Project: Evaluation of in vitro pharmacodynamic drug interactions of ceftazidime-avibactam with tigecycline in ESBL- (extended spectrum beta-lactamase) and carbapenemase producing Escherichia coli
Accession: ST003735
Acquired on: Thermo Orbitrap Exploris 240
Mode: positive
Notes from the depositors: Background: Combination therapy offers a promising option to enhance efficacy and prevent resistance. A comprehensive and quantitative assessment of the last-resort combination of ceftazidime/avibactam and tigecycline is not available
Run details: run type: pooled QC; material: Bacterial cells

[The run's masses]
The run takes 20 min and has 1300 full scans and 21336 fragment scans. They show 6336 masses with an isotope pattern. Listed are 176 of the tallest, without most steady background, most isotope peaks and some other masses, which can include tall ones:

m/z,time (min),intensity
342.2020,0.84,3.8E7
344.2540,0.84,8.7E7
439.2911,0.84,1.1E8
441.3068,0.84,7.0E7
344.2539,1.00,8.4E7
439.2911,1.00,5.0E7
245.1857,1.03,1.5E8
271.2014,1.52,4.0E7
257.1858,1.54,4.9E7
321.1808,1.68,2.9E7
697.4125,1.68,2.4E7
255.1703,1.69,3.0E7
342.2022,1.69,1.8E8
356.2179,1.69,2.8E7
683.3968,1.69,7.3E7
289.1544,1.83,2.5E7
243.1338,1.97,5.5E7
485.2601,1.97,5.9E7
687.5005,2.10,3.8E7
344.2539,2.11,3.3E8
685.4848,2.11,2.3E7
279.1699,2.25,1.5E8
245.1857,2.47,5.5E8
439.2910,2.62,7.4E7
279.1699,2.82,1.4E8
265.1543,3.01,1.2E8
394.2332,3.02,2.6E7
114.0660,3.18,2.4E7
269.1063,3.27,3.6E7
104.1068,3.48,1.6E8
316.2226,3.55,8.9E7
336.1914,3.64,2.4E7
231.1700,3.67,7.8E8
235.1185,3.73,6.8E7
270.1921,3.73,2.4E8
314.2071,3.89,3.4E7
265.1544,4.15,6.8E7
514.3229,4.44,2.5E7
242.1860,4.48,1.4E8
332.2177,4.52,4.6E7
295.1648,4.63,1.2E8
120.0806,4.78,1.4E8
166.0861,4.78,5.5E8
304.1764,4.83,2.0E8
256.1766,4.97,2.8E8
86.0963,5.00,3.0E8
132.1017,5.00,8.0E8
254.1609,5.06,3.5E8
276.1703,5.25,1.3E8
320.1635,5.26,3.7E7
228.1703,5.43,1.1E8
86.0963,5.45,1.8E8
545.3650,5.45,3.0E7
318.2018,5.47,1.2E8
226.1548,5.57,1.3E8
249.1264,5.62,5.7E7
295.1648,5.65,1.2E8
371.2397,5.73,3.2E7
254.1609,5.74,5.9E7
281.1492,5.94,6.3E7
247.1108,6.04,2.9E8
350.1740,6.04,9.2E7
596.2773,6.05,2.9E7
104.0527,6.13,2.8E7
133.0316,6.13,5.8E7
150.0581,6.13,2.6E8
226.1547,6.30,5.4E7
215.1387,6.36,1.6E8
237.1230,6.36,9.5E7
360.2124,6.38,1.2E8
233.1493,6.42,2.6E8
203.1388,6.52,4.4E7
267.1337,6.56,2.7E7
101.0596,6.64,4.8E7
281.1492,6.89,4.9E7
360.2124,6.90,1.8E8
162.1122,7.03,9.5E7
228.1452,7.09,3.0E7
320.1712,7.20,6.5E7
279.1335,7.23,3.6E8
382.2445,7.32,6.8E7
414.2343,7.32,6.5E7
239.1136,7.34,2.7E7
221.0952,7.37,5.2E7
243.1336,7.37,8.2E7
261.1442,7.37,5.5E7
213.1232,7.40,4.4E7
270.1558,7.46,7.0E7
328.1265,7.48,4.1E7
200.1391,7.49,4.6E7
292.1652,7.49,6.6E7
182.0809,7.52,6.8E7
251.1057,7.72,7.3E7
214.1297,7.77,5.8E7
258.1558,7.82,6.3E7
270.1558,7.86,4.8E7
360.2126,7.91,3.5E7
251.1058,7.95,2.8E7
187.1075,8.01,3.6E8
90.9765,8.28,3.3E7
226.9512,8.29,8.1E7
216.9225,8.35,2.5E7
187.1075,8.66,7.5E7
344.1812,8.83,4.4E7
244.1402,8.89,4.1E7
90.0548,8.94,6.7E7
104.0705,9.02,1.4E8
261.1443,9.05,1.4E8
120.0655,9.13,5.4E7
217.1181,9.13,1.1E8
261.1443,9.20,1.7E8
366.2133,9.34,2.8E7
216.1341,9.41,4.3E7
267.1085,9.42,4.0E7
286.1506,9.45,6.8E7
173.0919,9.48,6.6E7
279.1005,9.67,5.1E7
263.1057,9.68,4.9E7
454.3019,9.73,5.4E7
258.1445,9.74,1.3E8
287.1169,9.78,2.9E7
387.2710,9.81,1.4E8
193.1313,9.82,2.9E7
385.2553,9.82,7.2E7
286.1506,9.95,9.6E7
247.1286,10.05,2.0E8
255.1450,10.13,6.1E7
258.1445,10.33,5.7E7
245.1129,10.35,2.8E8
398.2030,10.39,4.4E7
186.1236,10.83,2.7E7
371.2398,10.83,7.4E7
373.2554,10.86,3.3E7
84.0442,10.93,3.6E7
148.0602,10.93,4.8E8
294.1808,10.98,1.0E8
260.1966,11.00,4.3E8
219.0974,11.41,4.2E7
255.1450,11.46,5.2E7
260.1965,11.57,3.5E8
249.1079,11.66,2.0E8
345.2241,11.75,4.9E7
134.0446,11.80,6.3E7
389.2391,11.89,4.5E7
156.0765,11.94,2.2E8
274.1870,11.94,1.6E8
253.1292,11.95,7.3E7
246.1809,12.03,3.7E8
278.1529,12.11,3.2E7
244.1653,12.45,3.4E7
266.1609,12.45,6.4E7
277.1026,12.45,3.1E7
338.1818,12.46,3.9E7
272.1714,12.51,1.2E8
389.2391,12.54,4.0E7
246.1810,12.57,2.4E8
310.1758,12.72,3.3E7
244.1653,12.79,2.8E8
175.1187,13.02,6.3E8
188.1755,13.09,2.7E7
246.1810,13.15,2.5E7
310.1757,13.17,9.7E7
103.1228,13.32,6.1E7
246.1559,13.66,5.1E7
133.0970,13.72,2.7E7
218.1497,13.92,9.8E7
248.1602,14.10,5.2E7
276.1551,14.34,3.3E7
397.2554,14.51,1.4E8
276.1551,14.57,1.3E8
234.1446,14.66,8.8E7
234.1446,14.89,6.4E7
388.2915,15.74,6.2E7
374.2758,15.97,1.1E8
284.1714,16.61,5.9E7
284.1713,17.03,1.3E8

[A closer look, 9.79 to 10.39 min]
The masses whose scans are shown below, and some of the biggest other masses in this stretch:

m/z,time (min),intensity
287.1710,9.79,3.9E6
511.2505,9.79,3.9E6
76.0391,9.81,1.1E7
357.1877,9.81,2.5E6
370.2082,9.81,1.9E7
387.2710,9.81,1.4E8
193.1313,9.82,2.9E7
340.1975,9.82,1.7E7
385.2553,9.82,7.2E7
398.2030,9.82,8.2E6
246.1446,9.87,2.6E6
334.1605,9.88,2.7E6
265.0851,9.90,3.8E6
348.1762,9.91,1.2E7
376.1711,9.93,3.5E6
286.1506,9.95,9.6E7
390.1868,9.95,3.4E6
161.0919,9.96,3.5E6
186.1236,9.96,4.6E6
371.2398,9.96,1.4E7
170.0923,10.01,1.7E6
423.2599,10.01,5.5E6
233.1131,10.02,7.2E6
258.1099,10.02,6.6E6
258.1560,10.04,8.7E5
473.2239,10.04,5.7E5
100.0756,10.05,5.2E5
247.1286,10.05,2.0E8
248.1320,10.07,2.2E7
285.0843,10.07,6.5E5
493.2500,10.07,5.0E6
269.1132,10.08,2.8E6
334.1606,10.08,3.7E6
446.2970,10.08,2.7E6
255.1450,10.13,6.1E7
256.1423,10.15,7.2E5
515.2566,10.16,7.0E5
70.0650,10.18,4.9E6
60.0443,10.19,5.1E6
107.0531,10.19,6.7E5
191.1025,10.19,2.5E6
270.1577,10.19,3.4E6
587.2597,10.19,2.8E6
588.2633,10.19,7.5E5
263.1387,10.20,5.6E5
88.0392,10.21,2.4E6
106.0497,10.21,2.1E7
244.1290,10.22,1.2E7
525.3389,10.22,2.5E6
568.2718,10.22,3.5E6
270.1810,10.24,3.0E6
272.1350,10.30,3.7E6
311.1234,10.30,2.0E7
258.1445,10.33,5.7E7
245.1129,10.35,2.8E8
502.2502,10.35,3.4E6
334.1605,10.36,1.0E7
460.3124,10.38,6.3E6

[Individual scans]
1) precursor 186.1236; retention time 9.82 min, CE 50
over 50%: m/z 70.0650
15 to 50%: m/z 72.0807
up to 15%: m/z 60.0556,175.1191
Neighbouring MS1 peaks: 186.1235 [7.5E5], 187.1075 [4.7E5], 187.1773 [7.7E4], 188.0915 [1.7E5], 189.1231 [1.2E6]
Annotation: C8H16N3O2+; most likely C8H15N3O2 as [M+H]+. No structure assigned. Estimated probability 0.95.
Assigned peaks:
  72.0807 C4H10N+
  70.0650 C4H8N+

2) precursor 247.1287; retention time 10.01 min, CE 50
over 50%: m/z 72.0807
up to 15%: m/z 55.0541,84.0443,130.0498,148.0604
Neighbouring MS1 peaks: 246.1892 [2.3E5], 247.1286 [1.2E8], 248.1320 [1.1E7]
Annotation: [M+H]+ of Val-Glu (C10H18N2O5); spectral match. CC(C)C(N)C(=O)NC(CCC(=O)O)C(=O)O. Compound class: Organic acids and derivatives / Carboxylic acids and derivatives.
Assigned peaks:
  148.0604 C5H10NO4+ loss of C5H9NO
  130.0498 C5H8NO3+
  84.0443 C4H6NO+
  72.0807 C4H10N+ valine immonium
  55.0541 C4H7+

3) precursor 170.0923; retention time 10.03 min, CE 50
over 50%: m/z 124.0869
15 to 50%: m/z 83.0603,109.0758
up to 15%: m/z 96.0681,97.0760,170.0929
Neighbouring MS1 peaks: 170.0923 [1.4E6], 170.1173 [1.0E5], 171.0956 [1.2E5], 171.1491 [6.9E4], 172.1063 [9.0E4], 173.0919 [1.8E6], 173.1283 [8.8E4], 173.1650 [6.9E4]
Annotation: [M+H]+ of C7H11N3O2, probably 1-Methyl-L-histidine, Cn1cnc(CC(N)C(=O)O)c1. Estimated probability 0.88. Likely class: Carboxylic acids and derivatives.
Ranked candidates for C7H11N3O2 [M+H]+:
  0.88 1-Methyl-L-histidine, Cn1cnc(CC(N)C(=O)O)c1
  0.12 none of these
Assigned peaks:
  170.0929 C7H12N3O2+ precursor
  124.0869 C6H10N3+ loss of CH2O2
  109.0758 C6H9N2+ loss of CH3NO2
  97.0760 C5H9N2+ loss of C2H3NO2
  83.0603 C4H7N2+ loss of C3H5NO2

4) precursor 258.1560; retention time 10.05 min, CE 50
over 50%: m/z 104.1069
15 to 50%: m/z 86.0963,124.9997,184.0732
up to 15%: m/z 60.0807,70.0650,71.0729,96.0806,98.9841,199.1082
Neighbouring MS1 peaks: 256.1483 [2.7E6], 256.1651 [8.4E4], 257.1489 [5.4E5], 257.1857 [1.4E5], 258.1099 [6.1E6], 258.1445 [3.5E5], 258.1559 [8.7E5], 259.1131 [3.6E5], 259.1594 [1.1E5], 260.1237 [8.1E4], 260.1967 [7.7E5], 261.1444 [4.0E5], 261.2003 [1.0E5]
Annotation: Ion formula probably C10H20N5O3+. This scan alone may not settle the call. Estimated probability 0.82. The spectrum may be mixed.
Assigned peaks:
  199.1082 C9H15N2O3+ loss of CH5N3
  104.1069 C5H14NO+
  96.0806 C6H10N+
  86.0963 C5H12N+
  70.0650 C4H8N+
  60.0807 C3H10N+

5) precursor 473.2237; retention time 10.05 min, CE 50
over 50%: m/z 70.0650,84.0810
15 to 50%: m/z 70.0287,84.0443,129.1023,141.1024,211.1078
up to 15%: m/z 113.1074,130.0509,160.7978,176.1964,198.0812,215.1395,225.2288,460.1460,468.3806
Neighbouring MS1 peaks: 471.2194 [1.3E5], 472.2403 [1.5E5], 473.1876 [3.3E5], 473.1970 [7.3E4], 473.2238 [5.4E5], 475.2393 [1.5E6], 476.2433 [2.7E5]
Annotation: Ion formula probably C20H33N4O9+. Estimated probability 0.52.
Assigned peaks:
  215.1395 C10H19N2O3+
  211.1078 C10H15N2O3+
  141.1024 C7H13N2O+
  129.1023 C6H13N2O+
  113.1074 C6H13N2+
  84.0810 C5H10N+
  84.0443 C4H6NO+
  70.0650 C4H8N+
  70.0287 C3H4NO+

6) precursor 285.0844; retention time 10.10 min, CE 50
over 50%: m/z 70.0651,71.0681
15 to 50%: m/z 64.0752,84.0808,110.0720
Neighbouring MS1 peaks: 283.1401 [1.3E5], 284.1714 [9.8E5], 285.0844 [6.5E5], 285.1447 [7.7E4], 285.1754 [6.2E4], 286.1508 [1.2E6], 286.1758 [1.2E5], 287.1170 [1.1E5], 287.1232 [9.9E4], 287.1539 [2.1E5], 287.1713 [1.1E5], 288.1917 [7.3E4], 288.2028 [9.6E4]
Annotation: Elutes with scan 2, and together they fit one molecule, C10H18N2O5, as [M+H]+ there and [M+K]+ here. So this ion is probably C10H18KN2O5+.
Assigned peaks:
  84.0808 C5H10N+
  70.0651 C4H8N+

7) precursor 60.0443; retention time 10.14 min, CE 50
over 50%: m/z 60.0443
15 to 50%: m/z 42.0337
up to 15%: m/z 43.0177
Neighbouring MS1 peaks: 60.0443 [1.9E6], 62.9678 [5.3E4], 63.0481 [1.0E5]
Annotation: C2H6NO+; most likely C2H5NO as [M+H]+. No structure assigned. Estimated probability 0.95.
Ranked candidates for C2H5NO [M+H]+:
  0.26 Acetamide, CC(N)=O
  0.05 Aminoacetaldehyde, NCC=O
  0.69 none of these
Assigned peaks:
  60.0443 C2H6NO+ precursor
  43.0177 C2H3O+ loss of NH3
  42.0337 C2H4N+ loss of H2O

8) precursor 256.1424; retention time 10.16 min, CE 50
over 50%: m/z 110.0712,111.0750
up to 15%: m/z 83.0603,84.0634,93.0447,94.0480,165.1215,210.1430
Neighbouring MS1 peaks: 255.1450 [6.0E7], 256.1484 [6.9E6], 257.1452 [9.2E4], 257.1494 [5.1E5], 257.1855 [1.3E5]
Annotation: Small ions: 110.0712 C5H8N3+, 93.0447 C5H5N2+, 83.0603 C4H7N2+. No confident formula. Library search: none. The spectrum may be mixed.

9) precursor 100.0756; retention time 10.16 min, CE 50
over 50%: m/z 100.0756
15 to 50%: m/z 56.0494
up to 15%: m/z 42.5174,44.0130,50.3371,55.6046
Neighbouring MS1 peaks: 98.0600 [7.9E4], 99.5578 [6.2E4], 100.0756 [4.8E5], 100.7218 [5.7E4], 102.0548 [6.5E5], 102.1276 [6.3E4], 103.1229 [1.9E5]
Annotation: Ion formula C5H10NO+; adduct and structure open. Estimated probability 1.00.
Assigned peaks:
  100.0756 C5H10NO+ precursor
  56.0494 C3H6N+ loss of C2H4O
  44.0130 CH2NO+ loss of C4H8

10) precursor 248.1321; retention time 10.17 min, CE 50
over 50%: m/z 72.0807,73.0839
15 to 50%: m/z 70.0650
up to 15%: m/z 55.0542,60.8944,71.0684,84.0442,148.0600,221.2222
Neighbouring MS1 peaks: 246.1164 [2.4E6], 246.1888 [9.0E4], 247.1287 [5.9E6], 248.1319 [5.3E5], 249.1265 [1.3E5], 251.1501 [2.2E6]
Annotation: C10H19N2O5+; most likely C10H18N2O5 as [M+H]+. No structure assigned. Estimated probability 0.88. Likely class: Carboxylic acids and derivatives. The selected precursor is its M+1 isotope peak.

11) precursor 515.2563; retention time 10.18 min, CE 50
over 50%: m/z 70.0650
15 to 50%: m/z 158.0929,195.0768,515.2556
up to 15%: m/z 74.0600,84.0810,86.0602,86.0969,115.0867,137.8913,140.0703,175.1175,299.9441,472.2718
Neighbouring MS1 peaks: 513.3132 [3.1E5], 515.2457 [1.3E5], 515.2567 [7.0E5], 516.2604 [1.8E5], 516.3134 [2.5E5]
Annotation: Ion formula probably C20H35N8O8+. Estimated probability 0.53.
Assigned peaks:
  515.2556 C20H35N8O8+ precursor
  195.0768 C9H11N2O3+
  158.0929 C6H12N3O2+
  140.0703 C7H10NO2+
  115.0867 C5H11N2O+
  86.0969 C5H12N+
  86.0602 C4H8NO+
  84.0810 C5H10N+
  74.0600 C3H8NO+
  70.0650 C4H8N+

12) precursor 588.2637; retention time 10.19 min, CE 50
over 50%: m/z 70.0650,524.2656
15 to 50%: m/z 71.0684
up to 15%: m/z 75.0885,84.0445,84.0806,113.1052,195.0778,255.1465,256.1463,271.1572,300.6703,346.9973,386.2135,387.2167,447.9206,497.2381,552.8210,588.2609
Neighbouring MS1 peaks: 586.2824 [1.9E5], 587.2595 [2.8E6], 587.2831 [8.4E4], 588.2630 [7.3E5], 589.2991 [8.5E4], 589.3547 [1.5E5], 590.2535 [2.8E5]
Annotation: C23H39N8O8S+; most likely C23H38N8O8S as [M+H]+. No structure assigned. The selected precursor is its M+1 isotope peak. Estimated probability 0.74.

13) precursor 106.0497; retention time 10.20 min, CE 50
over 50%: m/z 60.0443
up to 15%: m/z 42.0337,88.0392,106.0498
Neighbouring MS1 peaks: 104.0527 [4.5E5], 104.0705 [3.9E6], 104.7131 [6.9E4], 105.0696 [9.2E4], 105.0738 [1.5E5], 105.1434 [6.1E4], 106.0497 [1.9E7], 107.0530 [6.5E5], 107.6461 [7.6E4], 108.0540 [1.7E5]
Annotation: [M+H]+ of C3H7NO3, probably SERINE, NC(CO)C(=O)O. Estimated probability 0.72. Likely class: Carboxylic acids and derivatives.
Ranked candidates for C3H7NO3 [M+H]+:
  0.72 SERINE, NC(CO)C(=O)O
  0.28 none of these
Assigned peaks:
  106.0498 C3H8NO3+ precursor
  88.0392 C3H6NO2+ loss of H2O
  60.0443 C2H6NO+ loss of CH2O2
  42.0337 C2H4N+ loss of CH2O2 + H2O

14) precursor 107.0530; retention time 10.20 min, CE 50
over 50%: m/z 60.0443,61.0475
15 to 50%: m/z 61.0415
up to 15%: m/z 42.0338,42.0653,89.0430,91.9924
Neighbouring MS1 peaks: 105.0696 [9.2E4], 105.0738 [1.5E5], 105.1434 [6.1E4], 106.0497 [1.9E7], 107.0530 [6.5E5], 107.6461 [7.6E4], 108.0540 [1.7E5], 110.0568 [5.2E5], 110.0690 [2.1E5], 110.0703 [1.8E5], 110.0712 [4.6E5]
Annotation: Ion formula C3H8NO3+; adduct and structure open. The selected precursor is its M+1 isotope peak.

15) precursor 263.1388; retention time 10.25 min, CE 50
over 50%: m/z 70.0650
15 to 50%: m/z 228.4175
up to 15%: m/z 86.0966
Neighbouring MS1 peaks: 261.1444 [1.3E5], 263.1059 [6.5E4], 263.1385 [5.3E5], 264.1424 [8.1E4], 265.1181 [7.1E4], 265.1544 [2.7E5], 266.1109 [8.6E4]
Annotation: Ion formula probably C14H19N2O3+. Possibly formed in the source. Estimated probability 0.55.
Assigned peaks:
  86.0966 C5H12N+
  70.0650 C4H8N+

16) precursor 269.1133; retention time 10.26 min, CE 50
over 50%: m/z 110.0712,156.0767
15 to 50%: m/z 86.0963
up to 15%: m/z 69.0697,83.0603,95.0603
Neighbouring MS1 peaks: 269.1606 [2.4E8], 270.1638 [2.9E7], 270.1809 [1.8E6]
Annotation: Small ions: 110.0712 C5H8N3+, 95.0603 C5H7N2+, 86.0963 C5H12N+. No confident formula. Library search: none. The spectrum may be mixed.

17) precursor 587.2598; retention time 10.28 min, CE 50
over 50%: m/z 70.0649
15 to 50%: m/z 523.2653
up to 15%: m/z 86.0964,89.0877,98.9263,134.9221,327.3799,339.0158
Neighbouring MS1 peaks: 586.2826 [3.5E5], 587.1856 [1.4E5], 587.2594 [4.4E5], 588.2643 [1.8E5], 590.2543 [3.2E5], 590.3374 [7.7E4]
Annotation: C23H39N8O8S+; most likely C23H38N8O8S as [M+H]+. No structure assigned. This scan alone may not settle the call. Estimated probability 0.75.
Ranked candidates for C23H38N8O8S [M+H]+:
  0.11 CS(=O)CCC(NC(=O)C1CCC(=O)N1)C(=O)NCC(=O)N1CCCC1C(=O)NC(CCCNC(=N)N)C(=O)O (in silico)
  0.89 none of these
Assigned peaks:
  339.0158 C14H11O8S+
  86.0964 C5H12N+
  70.0649 C4H8N+

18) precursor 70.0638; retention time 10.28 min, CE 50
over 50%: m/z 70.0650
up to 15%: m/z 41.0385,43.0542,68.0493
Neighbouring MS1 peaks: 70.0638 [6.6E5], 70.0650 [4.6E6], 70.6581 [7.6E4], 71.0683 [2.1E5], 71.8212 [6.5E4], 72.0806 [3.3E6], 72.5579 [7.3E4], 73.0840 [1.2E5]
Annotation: Ion formula probably C4H8N+. Estimated probability 0.88.
Assigned peaks:
  70.0650 C4H8N+ precursor
  43.0542 C3H7+ loss of HCN
  41.0385 C3H5+ loss of CH3N

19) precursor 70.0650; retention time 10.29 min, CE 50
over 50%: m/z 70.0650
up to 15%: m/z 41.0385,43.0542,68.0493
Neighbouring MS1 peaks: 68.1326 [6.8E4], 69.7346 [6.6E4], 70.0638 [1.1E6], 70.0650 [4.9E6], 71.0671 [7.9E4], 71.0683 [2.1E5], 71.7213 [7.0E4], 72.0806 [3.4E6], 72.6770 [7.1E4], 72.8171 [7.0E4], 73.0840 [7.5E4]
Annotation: Ion formula C4H8N+; adduct and structure open. Possibly formed in the source. Estimated probability 0.99.
Assigned peaks:
  70.0650 C4H8N+ precursor
  43.0542 C3H7+ loss of HCN
  41.0385 C3H5+ loss of CH3N

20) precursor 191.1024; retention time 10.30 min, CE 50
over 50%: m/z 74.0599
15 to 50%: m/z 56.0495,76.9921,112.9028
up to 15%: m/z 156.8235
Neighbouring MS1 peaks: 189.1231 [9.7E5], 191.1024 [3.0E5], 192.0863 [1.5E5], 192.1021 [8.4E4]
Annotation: C7H15N2O4+; most likely C7H14N2O4 as [M+H]+. No structure assigned. Estimated probability 0.76. Likely class: Carboxylic acids and derivatives.
Ranked candidates for C7H14N2O4 [M+H]+:
  0.05 H-thr-ala-oh, CC(NC(=O)C(N)C(C)O)C(=O)O
  0.05 Rhizobitoxine, NC(CO)COC=CC(N)C(=O)O
  0.04 COC(=O)CNCCNCC(=O)O (in silico)
  0.86 none of these
Assigned peaks:
  74.0599 C3H8NO+
  56.0495 C3H6N+

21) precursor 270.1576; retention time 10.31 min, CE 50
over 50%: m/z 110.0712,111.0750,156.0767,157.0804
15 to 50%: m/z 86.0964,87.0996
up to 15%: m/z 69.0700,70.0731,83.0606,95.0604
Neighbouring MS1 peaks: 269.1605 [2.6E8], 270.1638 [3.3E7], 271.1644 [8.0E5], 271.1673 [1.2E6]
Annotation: Small ions: 156.0767 C6H10N3O2+, 110.0712 C5H8N3+, 95.0604 C5H7N2+, 86.0964 C5H12N+, 83.0606 C4H7N2+. No confident formula. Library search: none. The spectrum may be mixed.

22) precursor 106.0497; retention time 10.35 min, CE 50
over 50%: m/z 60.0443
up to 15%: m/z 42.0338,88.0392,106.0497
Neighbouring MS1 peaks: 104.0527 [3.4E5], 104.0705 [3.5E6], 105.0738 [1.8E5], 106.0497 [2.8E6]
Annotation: [M+H]+ of C3H7NO3, probably SERINE, NC(CO)C(=O)O. Estimated probability 0.72. Likely class: Carboxylic acids and derivatives.
Ranked candidates for C3H7NO3 [M+H]+:
  0.72 SERINE, NC(CO)C(=O)O
  0.28 none of these
Assigned peaks:
  106.0497 C3H8NO3+ precursor
  88.0392 C3H6NO2+ loss of H2O
  60.0443 C2H6NO+ loss of CH2O2
  42.0338 C2H4N+ loss of CH2O2 + H2O

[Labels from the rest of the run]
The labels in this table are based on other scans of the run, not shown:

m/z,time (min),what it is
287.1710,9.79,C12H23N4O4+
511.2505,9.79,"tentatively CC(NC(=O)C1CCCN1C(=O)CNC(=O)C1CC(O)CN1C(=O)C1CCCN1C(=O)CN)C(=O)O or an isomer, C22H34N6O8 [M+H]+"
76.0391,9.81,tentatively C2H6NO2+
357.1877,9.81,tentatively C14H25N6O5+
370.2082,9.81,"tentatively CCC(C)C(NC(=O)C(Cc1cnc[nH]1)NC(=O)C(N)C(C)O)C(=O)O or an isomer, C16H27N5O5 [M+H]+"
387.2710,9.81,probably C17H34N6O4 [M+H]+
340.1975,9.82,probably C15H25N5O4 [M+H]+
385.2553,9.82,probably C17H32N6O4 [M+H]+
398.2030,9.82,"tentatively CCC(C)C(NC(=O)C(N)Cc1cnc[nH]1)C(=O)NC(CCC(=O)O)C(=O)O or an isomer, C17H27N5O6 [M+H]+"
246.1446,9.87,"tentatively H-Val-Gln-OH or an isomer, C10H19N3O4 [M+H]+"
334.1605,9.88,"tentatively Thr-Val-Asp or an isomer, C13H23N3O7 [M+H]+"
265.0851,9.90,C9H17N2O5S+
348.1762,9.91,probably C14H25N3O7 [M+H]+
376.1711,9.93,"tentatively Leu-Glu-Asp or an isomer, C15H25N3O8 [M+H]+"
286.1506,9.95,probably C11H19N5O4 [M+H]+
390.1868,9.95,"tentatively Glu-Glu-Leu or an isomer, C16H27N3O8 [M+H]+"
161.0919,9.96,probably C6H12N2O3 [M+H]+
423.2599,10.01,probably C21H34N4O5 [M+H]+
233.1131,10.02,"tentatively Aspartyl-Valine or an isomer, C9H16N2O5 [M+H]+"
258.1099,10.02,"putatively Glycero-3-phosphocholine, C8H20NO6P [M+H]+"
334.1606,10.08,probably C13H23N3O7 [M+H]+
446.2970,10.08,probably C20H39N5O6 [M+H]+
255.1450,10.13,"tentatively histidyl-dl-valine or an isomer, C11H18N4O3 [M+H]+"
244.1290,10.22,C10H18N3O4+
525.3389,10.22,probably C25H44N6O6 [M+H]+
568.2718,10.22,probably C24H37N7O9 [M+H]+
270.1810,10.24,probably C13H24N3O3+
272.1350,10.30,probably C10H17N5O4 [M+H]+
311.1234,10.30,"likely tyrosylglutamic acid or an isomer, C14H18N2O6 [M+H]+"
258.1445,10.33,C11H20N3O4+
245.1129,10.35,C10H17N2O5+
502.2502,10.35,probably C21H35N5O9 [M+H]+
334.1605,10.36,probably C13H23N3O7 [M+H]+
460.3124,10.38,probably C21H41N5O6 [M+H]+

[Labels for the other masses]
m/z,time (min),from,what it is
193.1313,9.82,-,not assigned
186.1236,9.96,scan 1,probably C8H15N3O2 [M+H]+
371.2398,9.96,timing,probably [2M+H]+ of the molecule that gives 186.1236 (C8H15N3O2)
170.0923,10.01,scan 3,"likely 1-Methyl-L-histidine, C7H11N3O2 [M+H]+"
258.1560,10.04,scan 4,tentatively C10H20N5O3+ (the spectrum may be mixed)
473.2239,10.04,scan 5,tentatively C20H33N4O9+
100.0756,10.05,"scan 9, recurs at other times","C5H10NO+ (perhaps background, or a peak's tail)"
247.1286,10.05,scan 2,"putatively Val-Glu, C10H18N2O5 [M+H]+"
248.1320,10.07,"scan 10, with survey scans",probably an isotope peak of 247.1286
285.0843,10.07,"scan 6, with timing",probably [M+K]+ of the molecule that gives 247.1286 (putatively Val-Glu)
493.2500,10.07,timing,probably [2M+H]+ of the molecule that gives 247.1286 (putatively Val-Glu)
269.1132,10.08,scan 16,not assigned
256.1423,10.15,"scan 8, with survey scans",probably an isotope peak of 255.1450
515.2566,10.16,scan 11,tentatively C20H35N8O8+
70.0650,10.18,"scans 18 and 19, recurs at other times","tentatively C4H8N+ (perhaps background, or a peak's tail)"
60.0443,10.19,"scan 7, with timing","C2H6NO+, probably an in-source fragment of the molecule that gives 106.0497 (likely SERINE)"
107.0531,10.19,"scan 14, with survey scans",probably an isotope peak of 106.0497
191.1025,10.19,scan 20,probably C7H14N2O4 [M+H]+
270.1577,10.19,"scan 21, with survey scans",probably an isotope peak of 269.1605
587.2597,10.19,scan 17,probably C23H38N8O8S [M+H]+
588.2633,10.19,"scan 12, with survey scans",probably an isotope peak of 587.2597
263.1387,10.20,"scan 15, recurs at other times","tentatively C14H19N2O3+ (perhaps background, or a peak's tail)"
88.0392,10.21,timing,probably [M+H-H2O]+ of the molecule that gives 106.0497 (likely SERINE)
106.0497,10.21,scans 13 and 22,"likely SERINE, C3H7NO3 [M+H]+"

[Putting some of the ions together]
- At 9.96 min, 2 masses probably come from one molecule, C8H15N3O2: 186.1236 [M+H]+ and 371.2398 [2M+H]+.
- At 10.05 min, 3 masses probably come from one molecule, putatively Val-Glu (C10H18N2O5): 247.1286 [M+H]+, 285.0843 [M+K]+ and 493.2500 [2M+H]+.
- At 10.21 min, 3 masses probably come from one molecule, likely SERINE (C3H7NO3): 106.0497 [M+H]+, 88.0392 [M+H-H2O]+ and 60.0443 fragment.